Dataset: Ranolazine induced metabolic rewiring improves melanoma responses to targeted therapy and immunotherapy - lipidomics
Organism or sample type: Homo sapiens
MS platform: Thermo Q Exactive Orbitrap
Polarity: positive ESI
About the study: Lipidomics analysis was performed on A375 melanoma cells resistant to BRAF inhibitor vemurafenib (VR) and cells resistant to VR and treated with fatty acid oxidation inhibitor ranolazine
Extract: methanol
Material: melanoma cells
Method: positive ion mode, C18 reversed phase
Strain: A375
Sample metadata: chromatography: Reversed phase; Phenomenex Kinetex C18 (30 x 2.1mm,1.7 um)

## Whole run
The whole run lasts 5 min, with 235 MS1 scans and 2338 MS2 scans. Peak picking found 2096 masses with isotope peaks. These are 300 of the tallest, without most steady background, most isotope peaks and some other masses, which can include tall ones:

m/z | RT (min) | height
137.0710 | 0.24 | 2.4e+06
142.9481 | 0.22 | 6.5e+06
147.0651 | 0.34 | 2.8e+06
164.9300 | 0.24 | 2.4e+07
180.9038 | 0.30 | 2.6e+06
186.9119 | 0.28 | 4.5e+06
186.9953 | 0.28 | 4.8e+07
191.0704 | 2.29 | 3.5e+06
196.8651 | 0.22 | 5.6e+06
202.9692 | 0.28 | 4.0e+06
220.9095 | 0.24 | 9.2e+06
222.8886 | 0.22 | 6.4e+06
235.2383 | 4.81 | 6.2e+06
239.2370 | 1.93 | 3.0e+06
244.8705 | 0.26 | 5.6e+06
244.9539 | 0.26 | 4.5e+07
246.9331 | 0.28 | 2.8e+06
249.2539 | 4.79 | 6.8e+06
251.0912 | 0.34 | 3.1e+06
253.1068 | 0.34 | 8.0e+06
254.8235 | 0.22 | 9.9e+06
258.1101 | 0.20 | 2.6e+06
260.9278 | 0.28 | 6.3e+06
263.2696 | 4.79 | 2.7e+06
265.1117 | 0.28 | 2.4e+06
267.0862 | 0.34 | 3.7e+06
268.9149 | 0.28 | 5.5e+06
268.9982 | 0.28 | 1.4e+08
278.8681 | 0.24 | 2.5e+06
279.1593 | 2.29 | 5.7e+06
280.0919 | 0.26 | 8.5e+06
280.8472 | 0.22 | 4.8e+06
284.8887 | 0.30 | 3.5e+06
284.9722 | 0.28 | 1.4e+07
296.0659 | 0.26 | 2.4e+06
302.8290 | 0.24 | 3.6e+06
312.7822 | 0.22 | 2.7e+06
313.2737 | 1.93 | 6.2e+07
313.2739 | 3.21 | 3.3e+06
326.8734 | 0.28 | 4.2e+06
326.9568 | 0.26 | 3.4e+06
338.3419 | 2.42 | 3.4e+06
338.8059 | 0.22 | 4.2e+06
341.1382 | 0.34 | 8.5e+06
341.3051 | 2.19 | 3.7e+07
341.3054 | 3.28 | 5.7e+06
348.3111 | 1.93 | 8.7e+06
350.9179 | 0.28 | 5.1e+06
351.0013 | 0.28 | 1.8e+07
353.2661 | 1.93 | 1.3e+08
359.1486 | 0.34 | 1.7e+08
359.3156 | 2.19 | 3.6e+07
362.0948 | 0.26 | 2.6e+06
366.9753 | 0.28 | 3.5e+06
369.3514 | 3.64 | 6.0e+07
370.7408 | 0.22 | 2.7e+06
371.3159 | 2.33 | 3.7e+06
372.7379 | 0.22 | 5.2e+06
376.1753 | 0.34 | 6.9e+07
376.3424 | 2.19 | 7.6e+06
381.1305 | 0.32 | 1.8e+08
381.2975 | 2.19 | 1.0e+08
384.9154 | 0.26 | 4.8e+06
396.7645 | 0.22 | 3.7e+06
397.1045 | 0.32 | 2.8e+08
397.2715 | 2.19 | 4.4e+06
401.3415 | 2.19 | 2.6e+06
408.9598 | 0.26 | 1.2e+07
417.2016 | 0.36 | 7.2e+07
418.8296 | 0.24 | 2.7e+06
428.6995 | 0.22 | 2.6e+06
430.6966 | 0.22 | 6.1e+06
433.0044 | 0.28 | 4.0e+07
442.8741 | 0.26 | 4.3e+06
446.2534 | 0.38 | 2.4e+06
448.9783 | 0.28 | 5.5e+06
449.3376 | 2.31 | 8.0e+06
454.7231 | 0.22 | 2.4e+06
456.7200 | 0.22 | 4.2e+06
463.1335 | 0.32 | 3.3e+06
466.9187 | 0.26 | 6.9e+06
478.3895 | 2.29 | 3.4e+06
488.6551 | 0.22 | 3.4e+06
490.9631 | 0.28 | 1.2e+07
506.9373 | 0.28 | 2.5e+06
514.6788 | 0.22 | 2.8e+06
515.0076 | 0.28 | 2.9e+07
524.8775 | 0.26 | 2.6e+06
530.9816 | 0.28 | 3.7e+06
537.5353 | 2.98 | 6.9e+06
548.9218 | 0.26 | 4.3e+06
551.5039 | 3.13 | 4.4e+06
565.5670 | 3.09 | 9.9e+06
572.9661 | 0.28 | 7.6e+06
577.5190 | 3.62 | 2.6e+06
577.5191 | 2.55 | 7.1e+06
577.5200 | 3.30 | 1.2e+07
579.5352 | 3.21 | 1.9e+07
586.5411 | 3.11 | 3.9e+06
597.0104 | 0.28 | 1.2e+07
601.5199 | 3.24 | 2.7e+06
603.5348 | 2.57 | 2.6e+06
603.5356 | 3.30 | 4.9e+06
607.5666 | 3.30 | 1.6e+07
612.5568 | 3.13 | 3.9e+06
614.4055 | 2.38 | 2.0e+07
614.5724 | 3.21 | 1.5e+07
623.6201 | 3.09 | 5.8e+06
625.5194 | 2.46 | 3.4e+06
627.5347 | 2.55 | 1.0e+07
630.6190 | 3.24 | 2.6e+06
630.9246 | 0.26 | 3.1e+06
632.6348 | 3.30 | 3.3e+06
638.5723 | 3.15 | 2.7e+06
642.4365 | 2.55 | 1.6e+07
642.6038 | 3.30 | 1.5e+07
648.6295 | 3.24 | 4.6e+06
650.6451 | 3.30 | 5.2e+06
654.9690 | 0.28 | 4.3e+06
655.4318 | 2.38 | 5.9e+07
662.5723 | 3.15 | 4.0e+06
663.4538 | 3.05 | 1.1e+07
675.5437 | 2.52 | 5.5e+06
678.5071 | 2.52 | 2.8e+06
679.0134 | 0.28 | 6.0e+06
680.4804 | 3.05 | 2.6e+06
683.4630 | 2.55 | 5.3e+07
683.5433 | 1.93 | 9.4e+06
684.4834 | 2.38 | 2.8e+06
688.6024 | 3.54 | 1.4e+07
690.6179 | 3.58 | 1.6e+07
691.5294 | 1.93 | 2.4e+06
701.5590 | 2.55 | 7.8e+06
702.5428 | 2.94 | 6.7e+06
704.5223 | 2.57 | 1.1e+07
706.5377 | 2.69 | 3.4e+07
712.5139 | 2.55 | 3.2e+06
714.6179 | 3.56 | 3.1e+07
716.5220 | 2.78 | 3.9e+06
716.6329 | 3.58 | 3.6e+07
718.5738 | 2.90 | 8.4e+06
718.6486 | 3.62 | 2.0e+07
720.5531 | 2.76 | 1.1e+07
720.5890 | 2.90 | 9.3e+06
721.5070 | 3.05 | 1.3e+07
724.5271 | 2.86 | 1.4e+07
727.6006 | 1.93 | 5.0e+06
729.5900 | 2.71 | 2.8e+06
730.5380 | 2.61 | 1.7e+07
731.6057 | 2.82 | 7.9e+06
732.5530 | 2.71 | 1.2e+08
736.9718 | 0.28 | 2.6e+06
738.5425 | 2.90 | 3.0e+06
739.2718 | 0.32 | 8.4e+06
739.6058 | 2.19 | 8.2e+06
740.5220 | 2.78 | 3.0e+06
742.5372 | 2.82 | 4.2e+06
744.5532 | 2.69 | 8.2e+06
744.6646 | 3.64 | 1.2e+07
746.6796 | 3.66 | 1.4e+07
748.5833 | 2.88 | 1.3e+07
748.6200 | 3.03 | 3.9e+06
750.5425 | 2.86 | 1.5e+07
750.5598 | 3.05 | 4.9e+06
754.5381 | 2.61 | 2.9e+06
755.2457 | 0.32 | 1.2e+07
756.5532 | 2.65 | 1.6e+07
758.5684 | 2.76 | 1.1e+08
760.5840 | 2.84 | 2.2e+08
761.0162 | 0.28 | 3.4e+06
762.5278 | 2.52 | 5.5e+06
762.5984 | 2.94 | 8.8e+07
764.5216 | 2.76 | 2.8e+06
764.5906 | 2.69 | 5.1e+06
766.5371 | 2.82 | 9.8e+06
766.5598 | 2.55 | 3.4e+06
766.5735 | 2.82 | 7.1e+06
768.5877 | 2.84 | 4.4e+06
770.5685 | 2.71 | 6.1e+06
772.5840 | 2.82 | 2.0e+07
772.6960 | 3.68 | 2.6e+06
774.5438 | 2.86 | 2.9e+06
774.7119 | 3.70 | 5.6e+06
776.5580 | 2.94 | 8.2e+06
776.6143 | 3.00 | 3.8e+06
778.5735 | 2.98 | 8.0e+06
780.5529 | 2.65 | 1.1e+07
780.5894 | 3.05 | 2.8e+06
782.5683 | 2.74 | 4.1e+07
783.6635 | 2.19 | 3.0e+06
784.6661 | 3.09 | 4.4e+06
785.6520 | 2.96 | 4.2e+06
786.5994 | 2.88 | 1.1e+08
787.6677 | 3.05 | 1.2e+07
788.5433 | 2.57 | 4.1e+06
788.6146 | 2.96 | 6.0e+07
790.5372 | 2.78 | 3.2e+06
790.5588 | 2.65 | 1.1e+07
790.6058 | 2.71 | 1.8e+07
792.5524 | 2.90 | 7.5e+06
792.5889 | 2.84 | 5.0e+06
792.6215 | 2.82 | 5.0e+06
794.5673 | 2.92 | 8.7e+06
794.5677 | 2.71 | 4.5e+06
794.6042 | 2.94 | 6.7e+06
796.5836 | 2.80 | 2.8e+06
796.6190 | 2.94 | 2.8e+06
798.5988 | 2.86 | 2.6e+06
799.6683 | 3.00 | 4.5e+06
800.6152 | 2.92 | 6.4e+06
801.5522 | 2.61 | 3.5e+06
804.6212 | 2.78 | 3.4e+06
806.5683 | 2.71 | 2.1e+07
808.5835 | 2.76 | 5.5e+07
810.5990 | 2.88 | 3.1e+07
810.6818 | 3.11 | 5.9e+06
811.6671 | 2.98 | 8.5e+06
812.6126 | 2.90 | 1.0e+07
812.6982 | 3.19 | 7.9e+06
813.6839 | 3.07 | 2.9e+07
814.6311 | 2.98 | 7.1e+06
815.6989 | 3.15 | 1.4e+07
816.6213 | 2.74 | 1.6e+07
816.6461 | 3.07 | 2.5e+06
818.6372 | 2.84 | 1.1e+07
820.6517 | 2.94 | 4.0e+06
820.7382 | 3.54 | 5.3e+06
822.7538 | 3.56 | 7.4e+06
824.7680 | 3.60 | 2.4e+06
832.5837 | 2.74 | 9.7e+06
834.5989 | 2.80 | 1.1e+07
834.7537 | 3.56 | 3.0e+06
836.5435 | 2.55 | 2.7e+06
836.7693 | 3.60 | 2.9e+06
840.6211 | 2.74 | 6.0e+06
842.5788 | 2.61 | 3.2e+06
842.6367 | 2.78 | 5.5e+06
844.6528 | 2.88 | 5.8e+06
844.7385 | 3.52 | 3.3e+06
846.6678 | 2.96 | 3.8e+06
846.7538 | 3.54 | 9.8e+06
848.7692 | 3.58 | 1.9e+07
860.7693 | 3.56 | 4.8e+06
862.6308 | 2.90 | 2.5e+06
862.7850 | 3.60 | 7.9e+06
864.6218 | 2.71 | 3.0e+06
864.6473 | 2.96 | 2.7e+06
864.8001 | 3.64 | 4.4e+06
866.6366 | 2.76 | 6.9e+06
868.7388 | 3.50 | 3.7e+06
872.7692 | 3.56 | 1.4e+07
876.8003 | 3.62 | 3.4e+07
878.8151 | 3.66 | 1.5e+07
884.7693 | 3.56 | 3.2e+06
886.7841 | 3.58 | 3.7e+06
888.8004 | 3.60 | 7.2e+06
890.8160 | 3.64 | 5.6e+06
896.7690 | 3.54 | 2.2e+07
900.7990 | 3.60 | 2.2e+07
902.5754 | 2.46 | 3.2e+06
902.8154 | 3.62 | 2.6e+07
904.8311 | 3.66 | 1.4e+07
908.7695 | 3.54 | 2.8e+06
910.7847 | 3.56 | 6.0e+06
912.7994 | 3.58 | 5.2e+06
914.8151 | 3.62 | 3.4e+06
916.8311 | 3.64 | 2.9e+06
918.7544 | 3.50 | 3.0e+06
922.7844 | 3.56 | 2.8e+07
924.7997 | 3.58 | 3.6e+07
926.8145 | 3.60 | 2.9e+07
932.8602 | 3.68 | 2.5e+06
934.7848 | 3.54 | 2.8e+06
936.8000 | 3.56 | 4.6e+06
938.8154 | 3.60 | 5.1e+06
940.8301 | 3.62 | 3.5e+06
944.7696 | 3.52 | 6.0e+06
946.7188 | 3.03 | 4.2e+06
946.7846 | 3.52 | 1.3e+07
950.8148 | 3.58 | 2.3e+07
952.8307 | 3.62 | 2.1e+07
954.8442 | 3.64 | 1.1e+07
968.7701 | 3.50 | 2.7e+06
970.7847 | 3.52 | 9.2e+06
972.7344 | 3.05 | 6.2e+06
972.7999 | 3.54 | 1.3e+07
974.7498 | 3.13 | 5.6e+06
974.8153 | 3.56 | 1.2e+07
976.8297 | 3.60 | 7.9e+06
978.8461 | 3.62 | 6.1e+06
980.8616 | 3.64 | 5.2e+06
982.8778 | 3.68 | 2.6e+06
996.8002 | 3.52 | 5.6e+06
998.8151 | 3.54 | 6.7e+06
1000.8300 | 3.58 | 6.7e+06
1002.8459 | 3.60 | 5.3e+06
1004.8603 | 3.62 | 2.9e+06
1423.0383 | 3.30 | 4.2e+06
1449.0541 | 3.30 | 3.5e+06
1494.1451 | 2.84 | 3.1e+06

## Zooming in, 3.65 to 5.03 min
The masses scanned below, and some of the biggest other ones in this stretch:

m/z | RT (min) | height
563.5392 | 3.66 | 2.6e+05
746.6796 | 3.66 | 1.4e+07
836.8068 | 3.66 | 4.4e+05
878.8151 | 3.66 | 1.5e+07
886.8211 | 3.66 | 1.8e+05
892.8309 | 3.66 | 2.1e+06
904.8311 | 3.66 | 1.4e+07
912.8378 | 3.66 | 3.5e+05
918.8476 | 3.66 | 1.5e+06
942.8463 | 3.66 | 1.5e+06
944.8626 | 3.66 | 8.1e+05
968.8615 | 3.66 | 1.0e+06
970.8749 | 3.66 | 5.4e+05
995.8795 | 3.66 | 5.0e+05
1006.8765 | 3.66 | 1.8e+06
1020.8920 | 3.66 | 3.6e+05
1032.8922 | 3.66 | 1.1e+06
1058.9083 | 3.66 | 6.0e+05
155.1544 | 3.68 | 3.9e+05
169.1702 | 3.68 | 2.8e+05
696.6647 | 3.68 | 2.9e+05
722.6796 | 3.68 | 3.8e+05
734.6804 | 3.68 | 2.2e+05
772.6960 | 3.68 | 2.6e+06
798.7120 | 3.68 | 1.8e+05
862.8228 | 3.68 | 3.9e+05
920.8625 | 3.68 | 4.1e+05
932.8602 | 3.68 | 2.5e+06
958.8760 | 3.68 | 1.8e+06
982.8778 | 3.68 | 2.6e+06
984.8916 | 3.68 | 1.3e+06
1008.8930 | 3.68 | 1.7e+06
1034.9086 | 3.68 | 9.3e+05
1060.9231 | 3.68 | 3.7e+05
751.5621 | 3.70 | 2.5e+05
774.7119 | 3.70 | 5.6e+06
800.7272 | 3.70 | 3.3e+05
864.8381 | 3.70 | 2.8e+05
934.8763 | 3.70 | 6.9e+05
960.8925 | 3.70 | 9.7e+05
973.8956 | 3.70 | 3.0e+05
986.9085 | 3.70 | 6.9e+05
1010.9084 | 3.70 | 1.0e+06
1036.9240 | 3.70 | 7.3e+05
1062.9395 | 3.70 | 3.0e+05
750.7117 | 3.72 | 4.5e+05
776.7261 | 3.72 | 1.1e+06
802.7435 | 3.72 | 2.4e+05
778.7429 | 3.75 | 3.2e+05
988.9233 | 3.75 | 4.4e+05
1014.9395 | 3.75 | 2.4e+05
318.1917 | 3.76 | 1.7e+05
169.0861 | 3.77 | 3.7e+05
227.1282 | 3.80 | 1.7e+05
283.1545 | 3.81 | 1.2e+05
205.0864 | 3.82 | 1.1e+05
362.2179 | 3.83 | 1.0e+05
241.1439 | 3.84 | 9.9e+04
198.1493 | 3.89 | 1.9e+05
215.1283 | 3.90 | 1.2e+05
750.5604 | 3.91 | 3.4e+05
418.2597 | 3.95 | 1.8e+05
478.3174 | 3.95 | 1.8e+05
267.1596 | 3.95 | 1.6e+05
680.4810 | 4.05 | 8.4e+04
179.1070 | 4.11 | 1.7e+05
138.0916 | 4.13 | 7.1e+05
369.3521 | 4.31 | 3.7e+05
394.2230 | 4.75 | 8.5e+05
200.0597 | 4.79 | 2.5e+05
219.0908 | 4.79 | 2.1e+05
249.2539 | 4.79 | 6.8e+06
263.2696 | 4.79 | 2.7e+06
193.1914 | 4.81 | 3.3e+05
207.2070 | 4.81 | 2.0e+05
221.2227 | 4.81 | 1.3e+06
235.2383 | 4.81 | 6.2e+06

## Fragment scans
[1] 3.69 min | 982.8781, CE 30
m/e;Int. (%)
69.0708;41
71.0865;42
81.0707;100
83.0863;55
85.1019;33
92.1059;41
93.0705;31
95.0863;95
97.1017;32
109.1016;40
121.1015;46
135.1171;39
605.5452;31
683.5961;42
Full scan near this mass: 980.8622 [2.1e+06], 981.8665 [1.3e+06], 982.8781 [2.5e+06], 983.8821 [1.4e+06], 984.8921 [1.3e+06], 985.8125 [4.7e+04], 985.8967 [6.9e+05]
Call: Composition C61H117NNaO6+; not identified further. Another ion of the same compound would help confirm this. Confidence 0.98.
Fragment ions: 69.0708 C5H9+ | 71.0865 C5H11+ | 81.0707 C6H9+ | 83.0863 C6H11+ | 85.1019 C6H13+ | 93.0705 C7H9+ | 95.0863 C7H11+ | 97.1017 C7H13+ | 109.1016 C8H13+ | 121.1015 C9H13+ | 135.1171 C10H15+ | 683.5961 C43H80NaO4+

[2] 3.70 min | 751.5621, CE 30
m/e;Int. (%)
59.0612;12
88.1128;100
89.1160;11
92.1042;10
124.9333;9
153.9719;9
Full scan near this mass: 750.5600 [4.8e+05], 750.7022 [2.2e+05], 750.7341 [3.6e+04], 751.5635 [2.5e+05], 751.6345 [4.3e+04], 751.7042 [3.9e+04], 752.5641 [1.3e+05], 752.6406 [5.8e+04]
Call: Fragments with one fitting formula: 88.1128 C5H14N+, 59.0612 C2H7N2+.

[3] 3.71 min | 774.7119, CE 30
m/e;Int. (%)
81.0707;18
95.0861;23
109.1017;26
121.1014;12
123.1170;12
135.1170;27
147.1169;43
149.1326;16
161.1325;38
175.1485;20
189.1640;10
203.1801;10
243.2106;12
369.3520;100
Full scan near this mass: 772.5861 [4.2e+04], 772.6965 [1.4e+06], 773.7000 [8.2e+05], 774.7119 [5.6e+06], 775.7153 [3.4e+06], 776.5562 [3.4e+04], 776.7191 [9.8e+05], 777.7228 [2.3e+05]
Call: Composition C53H92NO2+; not identified further. Confidence 0.98.
Fragment ions: 81.0707 C6H9+ | 95.0861 C7H11+ | 109.1017 C8H13+ | 121.1014 C9H13+ | 123.1170 C9H15+ | 135.1170 C10H15+ | 147.1169 C11H15+ | 149.1326 C11H17+ | 161.1325 C12H17+ | 175.1485 C13H19+ | 189.1640 C14H21+ | 203.1801 C15H23+

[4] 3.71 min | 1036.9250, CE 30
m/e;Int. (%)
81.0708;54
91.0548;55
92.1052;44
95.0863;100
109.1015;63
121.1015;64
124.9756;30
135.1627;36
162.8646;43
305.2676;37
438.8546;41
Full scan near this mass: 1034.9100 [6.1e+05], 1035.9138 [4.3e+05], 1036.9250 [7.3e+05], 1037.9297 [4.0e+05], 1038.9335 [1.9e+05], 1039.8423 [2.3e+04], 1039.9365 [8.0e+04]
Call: Composition C65H123NNaO6+; not identified further. Another ion of the same compound would help confirm this. Confidence 0.94.
Fragment ions: 81.0708 C6H9+ | 91.0548 C7H7+ | 95.0863 C7H11+ | 109.1015 C8H13+ | 121.1015 C9H13+

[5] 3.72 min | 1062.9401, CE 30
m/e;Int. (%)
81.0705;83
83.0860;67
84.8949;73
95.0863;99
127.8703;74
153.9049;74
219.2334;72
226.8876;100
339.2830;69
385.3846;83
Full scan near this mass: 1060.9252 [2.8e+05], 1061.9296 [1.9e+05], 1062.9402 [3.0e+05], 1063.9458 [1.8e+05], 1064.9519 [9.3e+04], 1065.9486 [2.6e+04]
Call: Ion formula probably C69H124NO6+. Some main peaks are unassigned, so the spectrum may be mixed.

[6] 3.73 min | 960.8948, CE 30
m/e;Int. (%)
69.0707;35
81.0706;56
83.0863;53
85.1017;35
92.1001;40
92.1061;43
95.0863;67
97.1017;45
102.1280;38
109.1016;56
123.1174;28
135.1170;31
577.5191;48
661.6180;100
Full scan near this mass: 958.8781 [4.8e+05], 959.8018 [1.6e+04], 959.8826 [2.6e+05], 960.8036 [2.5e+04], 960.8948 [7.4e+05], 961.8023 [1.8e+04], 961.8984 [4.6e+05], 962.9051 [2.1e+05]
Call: Composition C61H118NO6+; not identified further. Confidence 1.00.
Fragment ions: 69.0707 C5H9+ | 81.0706 C6H9+ | 83.0863 C6H11+ | 85.1017 C6H13+ | 95.0863 C7H11+ | 97.1017 C7H13+ | 109.1016 C8H13+ | 123.1174 C9H15+ | 135.1170 C10H15+ | 661.6180 C43H81O4+

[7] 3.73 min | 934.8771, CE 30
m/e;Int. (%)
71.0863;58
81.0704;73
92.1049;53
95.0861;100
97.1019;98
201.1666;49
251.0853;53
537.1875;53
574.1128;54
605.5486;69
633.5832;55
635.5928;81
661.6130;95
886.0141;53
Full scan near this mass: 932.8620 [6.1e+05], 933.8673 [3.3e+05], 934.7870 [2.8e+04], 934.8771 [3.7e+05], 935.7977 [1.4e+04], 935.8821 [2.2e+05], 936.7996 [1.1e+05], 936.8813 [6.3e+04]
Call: Composition C59H116NO6+; not identified further.

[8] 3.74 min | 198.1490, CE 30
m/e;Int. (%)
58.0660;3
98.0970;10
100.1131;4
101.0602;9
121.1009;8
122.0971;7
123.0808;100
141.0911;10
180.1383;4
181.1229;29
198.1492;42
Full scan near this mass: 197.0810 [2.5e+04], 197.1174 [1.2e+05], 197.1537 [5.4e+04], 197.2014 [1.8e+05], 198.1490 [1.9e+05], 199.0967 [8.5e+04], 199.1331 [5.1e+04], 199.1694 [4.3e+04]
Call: Composition C11H20NO2+; not identified further. Confidence 1.00.
Fragment ions: 98.0970 C6H12N+ | 101.0602 C5H9O2+ (C6H11N lost) | 121.1009 C9H13+ (C2H7NO2 lost) | 122.0971 C8H12N+ (C3H8O2 lost) | 123.0808 C8H11O+ (C3H9NO lost) | 141.0911 C8H13O2+ (C3H7N lost) | 181.1229 C11H17O2+ (NH3 lost) | 198.1492 C11H20NO2+ (precursor)

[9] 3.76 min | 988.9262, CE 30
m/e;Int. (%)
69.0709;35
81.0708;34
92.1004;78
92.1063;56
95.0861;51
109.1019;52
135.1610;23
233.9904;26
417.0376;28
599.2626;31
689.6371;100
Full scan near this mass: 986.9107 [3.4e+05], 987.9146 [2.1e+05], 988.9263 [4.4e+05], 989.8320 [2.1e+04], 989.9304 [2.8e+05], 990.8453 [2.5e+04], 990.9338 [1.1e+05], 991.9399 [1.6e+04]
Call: Ion formula probably C63H122NO6+. Confidence 0.82.
Fragment ions: 69.0709 C5H9+ | 81.0708 C6H9+ | 95.0861 C7H11+ | 109.1019 C8H13+ | 689.6371 C44H83NO4+•

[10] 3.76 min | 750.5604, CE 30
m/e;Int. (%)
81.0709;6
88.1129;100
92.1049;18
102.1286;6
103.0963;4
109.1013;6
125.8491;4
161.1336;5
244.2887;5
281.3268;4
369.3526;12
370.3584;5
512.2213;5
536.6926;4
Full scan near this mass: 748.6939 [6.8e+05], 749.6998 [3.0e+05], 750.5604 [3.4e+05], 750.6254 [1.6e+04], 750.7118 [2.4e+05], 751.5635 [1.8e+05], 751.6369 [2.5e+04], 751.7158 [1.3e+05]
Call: Fragments with one fitting formula: 161.1336 C12H17+, 109.1013 C8H13+, 102.1286 C6H16N+, 88.1129 C5H14N+, 81.0709 C6H9+.

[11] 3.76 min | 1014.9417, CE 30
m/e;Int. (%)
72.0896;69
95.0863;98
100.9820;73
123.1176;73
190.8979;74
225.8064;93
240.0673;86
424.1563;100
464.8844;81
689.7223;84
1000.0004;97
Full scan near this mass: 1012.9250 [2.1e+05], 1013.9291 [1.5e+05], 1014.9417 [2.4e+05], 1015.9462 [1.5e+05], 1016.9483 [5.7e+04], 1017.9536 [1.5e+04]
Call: Composition C65H124NO6+; not identified further. Some main peaks are unassigned, so the spectrum may be mixed.

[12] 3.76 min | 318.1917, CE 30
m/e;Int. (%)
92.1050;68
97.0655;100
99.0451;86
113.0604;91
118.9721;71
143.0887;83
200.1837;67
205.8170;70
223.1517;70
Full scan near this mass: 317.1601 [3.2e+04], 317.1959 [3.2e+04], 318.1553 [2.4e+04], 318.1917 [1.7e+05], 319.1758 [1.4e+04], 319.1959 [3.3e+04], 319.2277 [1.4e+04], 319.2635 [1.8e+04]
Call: Ion formula probably C15H28NO6+. This scan alone may not settle the call. Some main peaks are unassigned, so the spectrum may be mixed.

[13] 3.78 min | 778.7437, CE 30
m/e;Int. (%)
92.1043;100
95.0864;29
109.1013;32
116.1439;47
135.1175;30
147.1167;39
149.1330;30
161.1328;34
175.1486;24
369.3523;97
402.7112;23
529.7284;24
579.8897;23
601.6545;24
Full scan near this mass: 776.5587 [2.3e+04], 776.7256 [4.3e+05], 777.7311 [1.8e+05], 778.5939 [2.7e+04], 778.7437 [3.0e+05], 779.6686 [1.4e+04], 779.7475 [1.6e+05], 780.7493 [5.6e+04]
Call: Ion formula probably C53H96NO2+. Confidence 0.80.
Fragment ions: 95.0864 C7H11+ | 109.1013 C8H13+ | 135.1175 C10H15+ | 149.1330 C11H17+ | 161.1328 C12H17+ | 175.1486 C13H19+ | 369.3523 C27H45+

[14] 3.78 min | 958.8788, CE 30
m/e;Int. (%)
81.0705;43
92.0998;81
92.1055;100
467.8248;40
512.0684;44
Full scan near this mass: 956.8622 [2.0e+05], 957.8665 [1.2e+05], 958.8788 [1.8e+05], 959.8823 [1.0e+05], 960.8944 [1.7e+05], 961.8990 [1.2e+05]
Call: Ion formula probably C61H116NO6+. Some main peaks are unassigned, so the spectrum may be mixed.

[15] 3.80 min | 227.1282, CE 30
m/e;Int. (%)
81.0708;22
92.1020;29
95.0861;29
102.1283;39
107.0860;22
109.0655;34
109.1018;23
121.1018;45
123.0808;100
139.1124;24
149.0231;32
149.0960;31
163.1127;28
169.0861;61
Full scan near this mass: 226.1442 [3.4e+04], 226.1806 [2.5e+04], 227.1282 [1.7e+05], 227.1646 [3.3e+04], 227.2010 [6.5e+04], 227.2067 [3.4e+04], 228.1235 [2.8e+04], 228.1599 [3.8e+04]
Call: C12H19O4+; most likely C12H18O4 as [M+H]+. No structure assigned. Confidence 0.93.
Fragment ions: 81.0708 C6H9+ | 95.0861 C7H11+ | 107.0860 C8H11+ | 109.0655 C7H9O+ | 109.1018 C8H13+ | 121.1018 C9H13+ | 123.0808 C8H11O+ | 139.1124 C9H15O+ (C3H4O3 lost) | 163.1127 C11H15O+ (CH2O2 + H2O lost) | 169.0861 C9H13O3+ (C3H6O lost)

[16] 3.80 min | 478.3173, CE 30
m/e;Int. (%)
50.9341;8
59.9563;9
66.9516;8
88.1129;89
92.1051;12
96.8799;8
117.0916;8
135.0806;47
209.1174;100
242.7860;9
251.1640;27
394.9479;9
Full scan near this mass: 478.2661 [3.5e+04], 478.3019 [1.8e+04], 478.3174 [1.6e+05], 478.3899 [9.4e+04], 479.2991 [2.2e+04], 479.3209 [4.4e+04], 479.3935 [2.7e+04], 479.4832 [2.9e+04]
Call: Ion formula probably C27H44NO6+. This spectrum alone may not be enough to confirm it. The spectrum may be mixed.

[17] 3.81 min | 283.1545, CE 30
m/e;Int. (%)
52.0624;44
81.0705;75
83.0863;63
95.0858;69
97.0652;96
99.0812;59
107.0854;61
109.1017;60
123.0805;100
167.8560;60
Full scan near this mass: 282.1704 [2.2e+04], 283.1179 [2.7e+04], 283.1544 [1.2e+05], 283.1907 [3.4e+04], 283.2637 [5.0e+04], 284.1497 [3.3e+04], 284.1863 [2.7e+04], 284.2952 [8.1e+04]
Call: Ion formula probably C15H23O5+. Confidence 0.87. The spectrum may be mixed.
Fragment ions: 81.0705 C6H9+ | 83.0863 C6H11+ | 95.0858 C7H11+ | 97.0652 C6H9O+ | 99.0812 C6H11O+ | 107.0854 C8H11+ | 109.1017 C8H13+ | 123.0805 C8H11O+

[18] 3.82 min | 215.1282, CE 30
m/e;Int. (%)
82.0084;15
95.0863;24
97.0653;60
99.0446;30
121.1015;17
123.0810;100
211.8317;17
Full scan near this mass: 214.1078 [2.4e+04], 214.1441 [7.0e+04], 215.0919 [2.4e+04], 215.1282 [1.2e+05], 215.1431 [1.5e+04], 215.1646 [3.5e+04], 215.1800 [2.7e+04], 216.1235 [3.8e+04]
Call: C11H19O4+; most likely C11H18O4 as [M+H]+. No structure assigned. Confidence 0.87.
Fragment ions: 95.0863 C7H11+ | 97.0653 C6H9O+ | 99.0446 C5H7O2+ | 121.1015 C9H13+ (C2H6O4 lost) | 123.0810 C8H11O+ (C3H8O3 lost)

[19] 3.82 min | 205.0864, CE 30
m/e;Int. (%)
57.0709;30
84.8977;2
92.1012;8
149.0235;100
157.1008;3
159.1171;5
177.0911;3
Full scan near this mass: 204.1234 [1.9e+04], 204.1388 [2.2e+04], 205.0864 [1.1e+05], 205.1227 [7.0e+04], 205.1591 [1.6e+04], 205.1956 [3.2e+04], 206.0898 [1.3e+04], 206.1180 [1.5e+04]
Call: Ion formula probably C12H13O3+. Confidence 0.75. The spectrum may be mixed.
Fragment ions: 57.0709 C4H9+ | 149.0235 C8H5O3+ (C4H8 lost)

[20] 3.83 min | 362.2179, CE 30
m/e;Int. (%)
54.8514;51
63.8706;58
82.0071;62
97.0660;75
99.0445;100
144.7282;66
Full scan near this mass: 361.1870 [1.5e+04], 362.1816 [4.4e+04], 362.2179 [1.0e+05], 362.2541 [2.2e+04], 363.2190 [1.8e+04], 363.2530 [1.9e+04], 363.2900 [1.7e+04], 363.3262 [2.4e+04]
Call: Ion formula probably C17H32NO7+. This scan alone may not settle the call. Some main peaks are unassigned, so the spectrum may be mixed.

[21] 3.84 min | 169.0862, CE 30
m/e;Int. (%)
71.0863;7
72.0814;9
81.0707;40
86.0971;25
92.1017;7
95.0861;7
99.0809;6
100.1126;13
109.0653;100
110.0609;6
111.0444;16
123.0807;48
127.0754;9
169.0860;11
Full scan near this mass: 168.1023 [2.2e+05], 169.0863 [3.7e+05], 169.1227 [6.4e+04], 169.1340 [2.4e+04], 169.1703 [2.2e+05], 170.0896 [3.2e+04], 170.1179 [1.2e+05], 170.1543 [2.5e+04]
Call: Precursor loses CH2O2 to 123.0807, C2H4O2 to 109.0653. Fragments with one fitting formula: 110.0609 C6H8NO+, 109.0653 C7H9O+, 99.0809 C6H11O+, 95.0861 C7H11+, 81.0707 C6H9+, 71.0863 C5H11+. The spectrum may be mixed.

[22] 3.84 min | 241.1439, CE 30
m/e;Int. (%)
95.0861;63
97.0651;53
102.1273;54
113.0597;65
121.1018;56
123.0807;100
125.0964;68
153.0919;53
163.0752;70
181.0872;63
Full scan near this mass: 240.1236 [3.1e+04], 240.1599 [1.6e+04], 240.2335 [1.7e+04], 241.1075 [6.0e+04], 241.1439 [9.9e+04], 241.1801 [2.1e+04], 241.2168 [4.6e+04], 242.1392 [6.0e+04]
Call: Ion formula probably C13H21O4+. Another ion of the same compound would help confirm this. Confidence 0.65. The spectrum may be mixed.
Fragment ions: 95.0861 C7H11+ | 97.0651 C6H9O+ | 113.0597 C6H9O2+ | 121.1018 C9H13+ | 123.0807 C8H11O+ | 125.0964 C8H13O+ | 153.0919 C9H13O2+ (C4H8O2 lost) | 181.0872 C10H13O3+ (C3H8O lost)

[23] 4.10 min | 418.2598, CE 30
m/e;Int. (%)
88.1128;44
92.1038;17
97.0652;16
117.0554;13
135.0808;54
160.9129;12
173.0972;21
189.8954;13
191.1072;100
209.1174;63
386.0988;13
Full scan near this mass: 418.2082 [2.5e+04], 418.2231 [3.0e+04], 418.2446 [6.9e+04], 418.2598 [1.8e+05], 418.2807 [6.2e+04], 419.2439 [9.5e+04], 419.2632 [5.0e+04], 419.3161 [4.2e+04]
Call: Composition C24H36NO5+; not identified further. Confidence 1.00.
Fragment ions: 97.0652 C6H9O+ | 117.0554 C5H9O3+ | 135.0808 C9H11O+ | 173.0972 C12H13O+ | 191.1072 C12H15O2+

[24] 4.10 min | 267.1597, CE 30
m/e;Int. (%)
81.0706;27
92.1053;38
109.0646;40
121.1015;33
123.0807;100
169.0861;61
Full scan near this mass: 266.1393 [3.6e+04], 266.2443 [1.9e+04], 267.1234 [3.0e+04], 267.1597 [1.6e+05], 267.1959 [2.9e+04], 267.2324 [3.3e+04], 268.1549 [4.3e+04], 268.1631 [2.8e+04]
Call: Composition C15H23O4+; not identified further. Confidence 1.00.
Fragment ions: 81.0706 C6H9+ | 109.0646 C7H9O+ | 121.1015 C9H13+ | 123.0807 C8H11O+ | 169.0861 C9H13O3+ (C6H10O lost)

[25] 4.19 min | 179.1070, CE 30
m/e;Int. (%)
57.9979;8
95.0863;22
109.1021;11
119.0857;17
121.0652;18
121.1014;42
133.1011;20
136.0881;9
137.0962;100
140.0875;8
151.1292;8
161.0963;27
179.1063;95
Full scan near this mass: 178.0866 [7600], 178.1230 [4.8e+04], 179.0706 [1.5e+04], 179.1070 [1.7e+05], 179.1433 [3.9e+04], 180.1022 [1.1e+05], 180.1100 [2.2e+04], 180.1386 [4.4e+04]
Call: Composition C11H15O2+; not identified further. Confidence 1.00.
Fragment ions: 95.0863 C7H11+ (C4H4O2 lost) | 109.1021 C8H13+ (C3H2O2 lost) | 119.0857 C9H11+ (C2H4O2 lost) | 121.0652 C8H9O+ (C3H6O lost) | 121.1014 C9H13+ (C2H2O2 lost) | 133.1011 C10H13+ (CH2O2 lost) | 137.0962 C9H13O+ (C2H2O lost) | 161.0963 C11H13O+ (H2O lost) | 179.1063 C11H15O2+ (precursor)

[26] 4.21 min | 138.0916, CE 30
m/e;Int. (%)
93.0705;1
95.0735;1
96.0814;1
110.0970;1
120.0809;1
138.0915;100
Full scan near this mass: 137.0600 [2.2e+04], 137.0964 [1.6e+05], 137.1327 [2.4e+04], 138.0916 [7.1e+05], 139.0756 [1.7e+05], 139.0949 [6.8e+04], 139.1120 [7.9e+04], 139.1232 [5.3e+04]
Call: Composition C8H12NO+; not identified further. Confidence 1.00.
Fragment ions: 93.0705 C7H9+ (CH3NO lost) | 96.0814 C6H10N+ (C2H2O lost) | 110.0970 C7H12N+ (CO lost) | 120.0809 C8H10N+ (H2O lost) | 138.0915 C8H12NO+ (precursor)

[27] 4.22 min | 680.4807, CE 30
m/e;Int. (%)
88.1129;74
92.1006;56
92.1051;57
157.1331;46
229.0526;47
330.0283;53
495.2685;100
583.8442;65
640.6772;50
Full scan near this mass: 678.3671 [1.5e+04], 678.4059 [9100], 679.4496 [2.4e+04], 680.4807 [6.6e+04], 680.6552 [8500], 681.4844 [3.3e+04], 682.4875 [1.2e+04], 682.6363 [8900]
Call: Composition C42H67NO4P+; not identified further. Another ion of the same compound would help confirm this.

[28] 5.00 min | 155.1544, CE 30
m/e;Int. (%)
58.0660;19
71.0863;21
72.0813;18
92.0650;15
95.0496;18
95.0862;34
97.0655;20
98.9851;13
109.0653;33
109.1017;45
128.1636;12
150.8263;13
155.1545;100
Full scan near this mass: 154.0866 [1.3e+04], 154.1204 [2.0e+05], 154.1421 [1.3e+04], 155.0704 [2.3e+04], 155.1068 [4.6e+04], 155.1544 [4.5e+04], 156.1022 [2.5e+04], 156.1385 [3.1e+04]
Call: Ion formula probably C9H19N2+. Confidence 0.78. The spectrum may be mixed.
Fragment ions: 58.0660 C3H8N+ (C6H11N lost) | 71.0863 C5H11+ (C4H8N2 lost) | 72.0813 C4H10N+ (C5H9N lost) | 95.0862 C7H11+ (C2H8N2 lost) | 109.1017 C8H13+ (CH6N2 lost) | 155.1545 C9H19N2+ (precursor)

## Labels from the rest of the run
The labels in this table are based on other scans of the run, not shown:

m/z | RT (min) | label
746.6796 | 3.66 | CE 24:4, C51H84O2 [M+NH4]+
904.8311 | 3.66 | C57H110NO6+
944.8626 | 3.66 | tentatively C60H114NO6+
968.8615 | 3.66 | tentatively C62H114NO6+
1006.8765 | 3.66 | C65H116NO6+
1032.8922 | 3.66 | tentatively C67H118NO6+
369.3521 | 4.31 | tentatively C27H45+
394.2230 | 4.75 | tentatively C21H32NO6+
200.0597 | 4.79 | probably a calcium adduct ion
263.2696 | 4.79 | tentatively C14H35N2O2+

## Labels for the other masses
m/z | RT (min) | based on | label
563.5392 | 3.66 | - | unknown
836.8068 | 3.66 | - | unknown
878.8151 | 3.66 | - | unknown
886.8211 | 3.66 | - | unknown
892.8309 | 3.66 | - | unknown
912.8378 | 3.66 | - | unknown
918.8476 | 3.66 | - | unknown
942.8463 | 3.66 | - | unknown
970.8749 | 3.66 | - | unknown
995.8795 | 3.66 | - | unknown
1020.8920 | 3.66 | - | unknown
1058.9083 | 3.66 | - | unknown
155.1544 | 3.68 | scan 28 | tentatively C9H19N2+ (the spectrum may be mixed)
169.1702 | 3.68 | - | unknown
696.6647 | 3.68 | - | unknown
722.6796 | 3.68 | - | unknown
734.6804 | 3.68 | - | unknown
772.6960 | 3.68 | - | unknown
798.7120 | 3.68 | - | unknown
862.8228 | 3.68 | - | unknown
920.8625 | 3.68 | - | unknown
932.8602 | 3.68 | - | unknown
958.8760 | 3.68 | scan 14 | tentatively C61H116NO6+ (the spectrum may be mixed)
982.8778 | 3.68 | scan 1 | probably C61H117NNaO6+
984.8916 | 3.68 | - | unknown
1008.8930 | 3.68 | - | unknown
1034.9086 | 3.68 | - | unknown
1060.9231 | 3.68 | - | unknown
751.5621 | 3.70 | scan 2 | unknown
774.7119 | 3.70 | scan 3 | C53H92NO2+
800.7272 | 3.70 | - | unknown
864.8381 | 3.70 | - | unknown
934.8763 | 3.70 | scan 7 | probably C59H116NO6+
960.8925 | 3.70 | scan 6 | C61H118NO6+
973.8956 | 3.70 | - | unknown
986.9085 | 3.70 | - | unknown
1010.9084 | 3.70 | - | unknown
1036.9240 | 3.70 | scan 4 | probably C65H123NNaO6+
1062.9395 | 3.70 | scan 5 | tentatively C69H124NO6+ (the spectrum may be mixed)
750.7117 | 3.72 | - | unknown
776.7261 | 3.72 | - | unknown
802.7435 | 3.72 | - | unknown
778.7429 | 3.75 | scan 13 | tentatively C53H96NO2+
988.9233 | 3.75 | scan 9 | tentatively C63H122NO6+
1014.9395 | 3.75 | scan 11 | probably C65H124NO6+ (the spectrum may be mixed)
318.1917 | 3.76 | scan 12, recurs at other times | tentatively C15H28NO6+ (the spectrum may be mixed) (perhaps background, or a peak's tail)
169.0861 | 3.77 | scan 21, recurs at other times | unknown (perhaps background, or a peak's tail)
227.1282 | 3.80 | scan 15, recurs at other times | probably C12H18O4 [M+H]+ (perhaps background, or a peak's tail)
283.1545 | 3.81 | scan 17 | tentatively C15H23O5+ (the spectrum may be mixed)
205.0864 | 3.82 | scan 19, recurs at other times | tentatively C12H13O3+ (the spectrum may be mixed) (perhaps background, or a peak's tail)
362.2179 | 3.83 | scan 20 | tentatively C17H32NO7+ (the spectrum may be mixed)
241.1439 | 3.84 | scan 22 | tentatively C13H21O4+ (the spectrum may be mixed)
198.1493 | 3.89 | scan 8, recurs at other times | C11H20NO2+ (perhaps background, or a peak's tail)
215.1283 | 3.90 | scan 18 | probably C11H18O4 [M+H]+
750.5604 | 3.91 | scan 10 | unknown
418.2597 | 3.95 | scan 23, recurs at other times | C24H36NO5+ (perhaps background, or a peak's tail)
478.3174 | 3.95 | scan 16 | tentatively C27H44NO6+ (the spectrum may be mixed)
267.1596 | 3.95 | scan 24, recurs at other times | C15H23O4+ (perhaps background, or a peak's tail)
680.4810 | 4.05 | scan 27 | probably C42H67NO4P+
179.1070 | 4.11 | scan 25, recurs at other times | C11H15O2+ (perhaps background, or a peak's tail)
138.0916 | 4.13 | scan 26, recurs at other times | C8H12NO+ (perhaps background, or a peak's tail)
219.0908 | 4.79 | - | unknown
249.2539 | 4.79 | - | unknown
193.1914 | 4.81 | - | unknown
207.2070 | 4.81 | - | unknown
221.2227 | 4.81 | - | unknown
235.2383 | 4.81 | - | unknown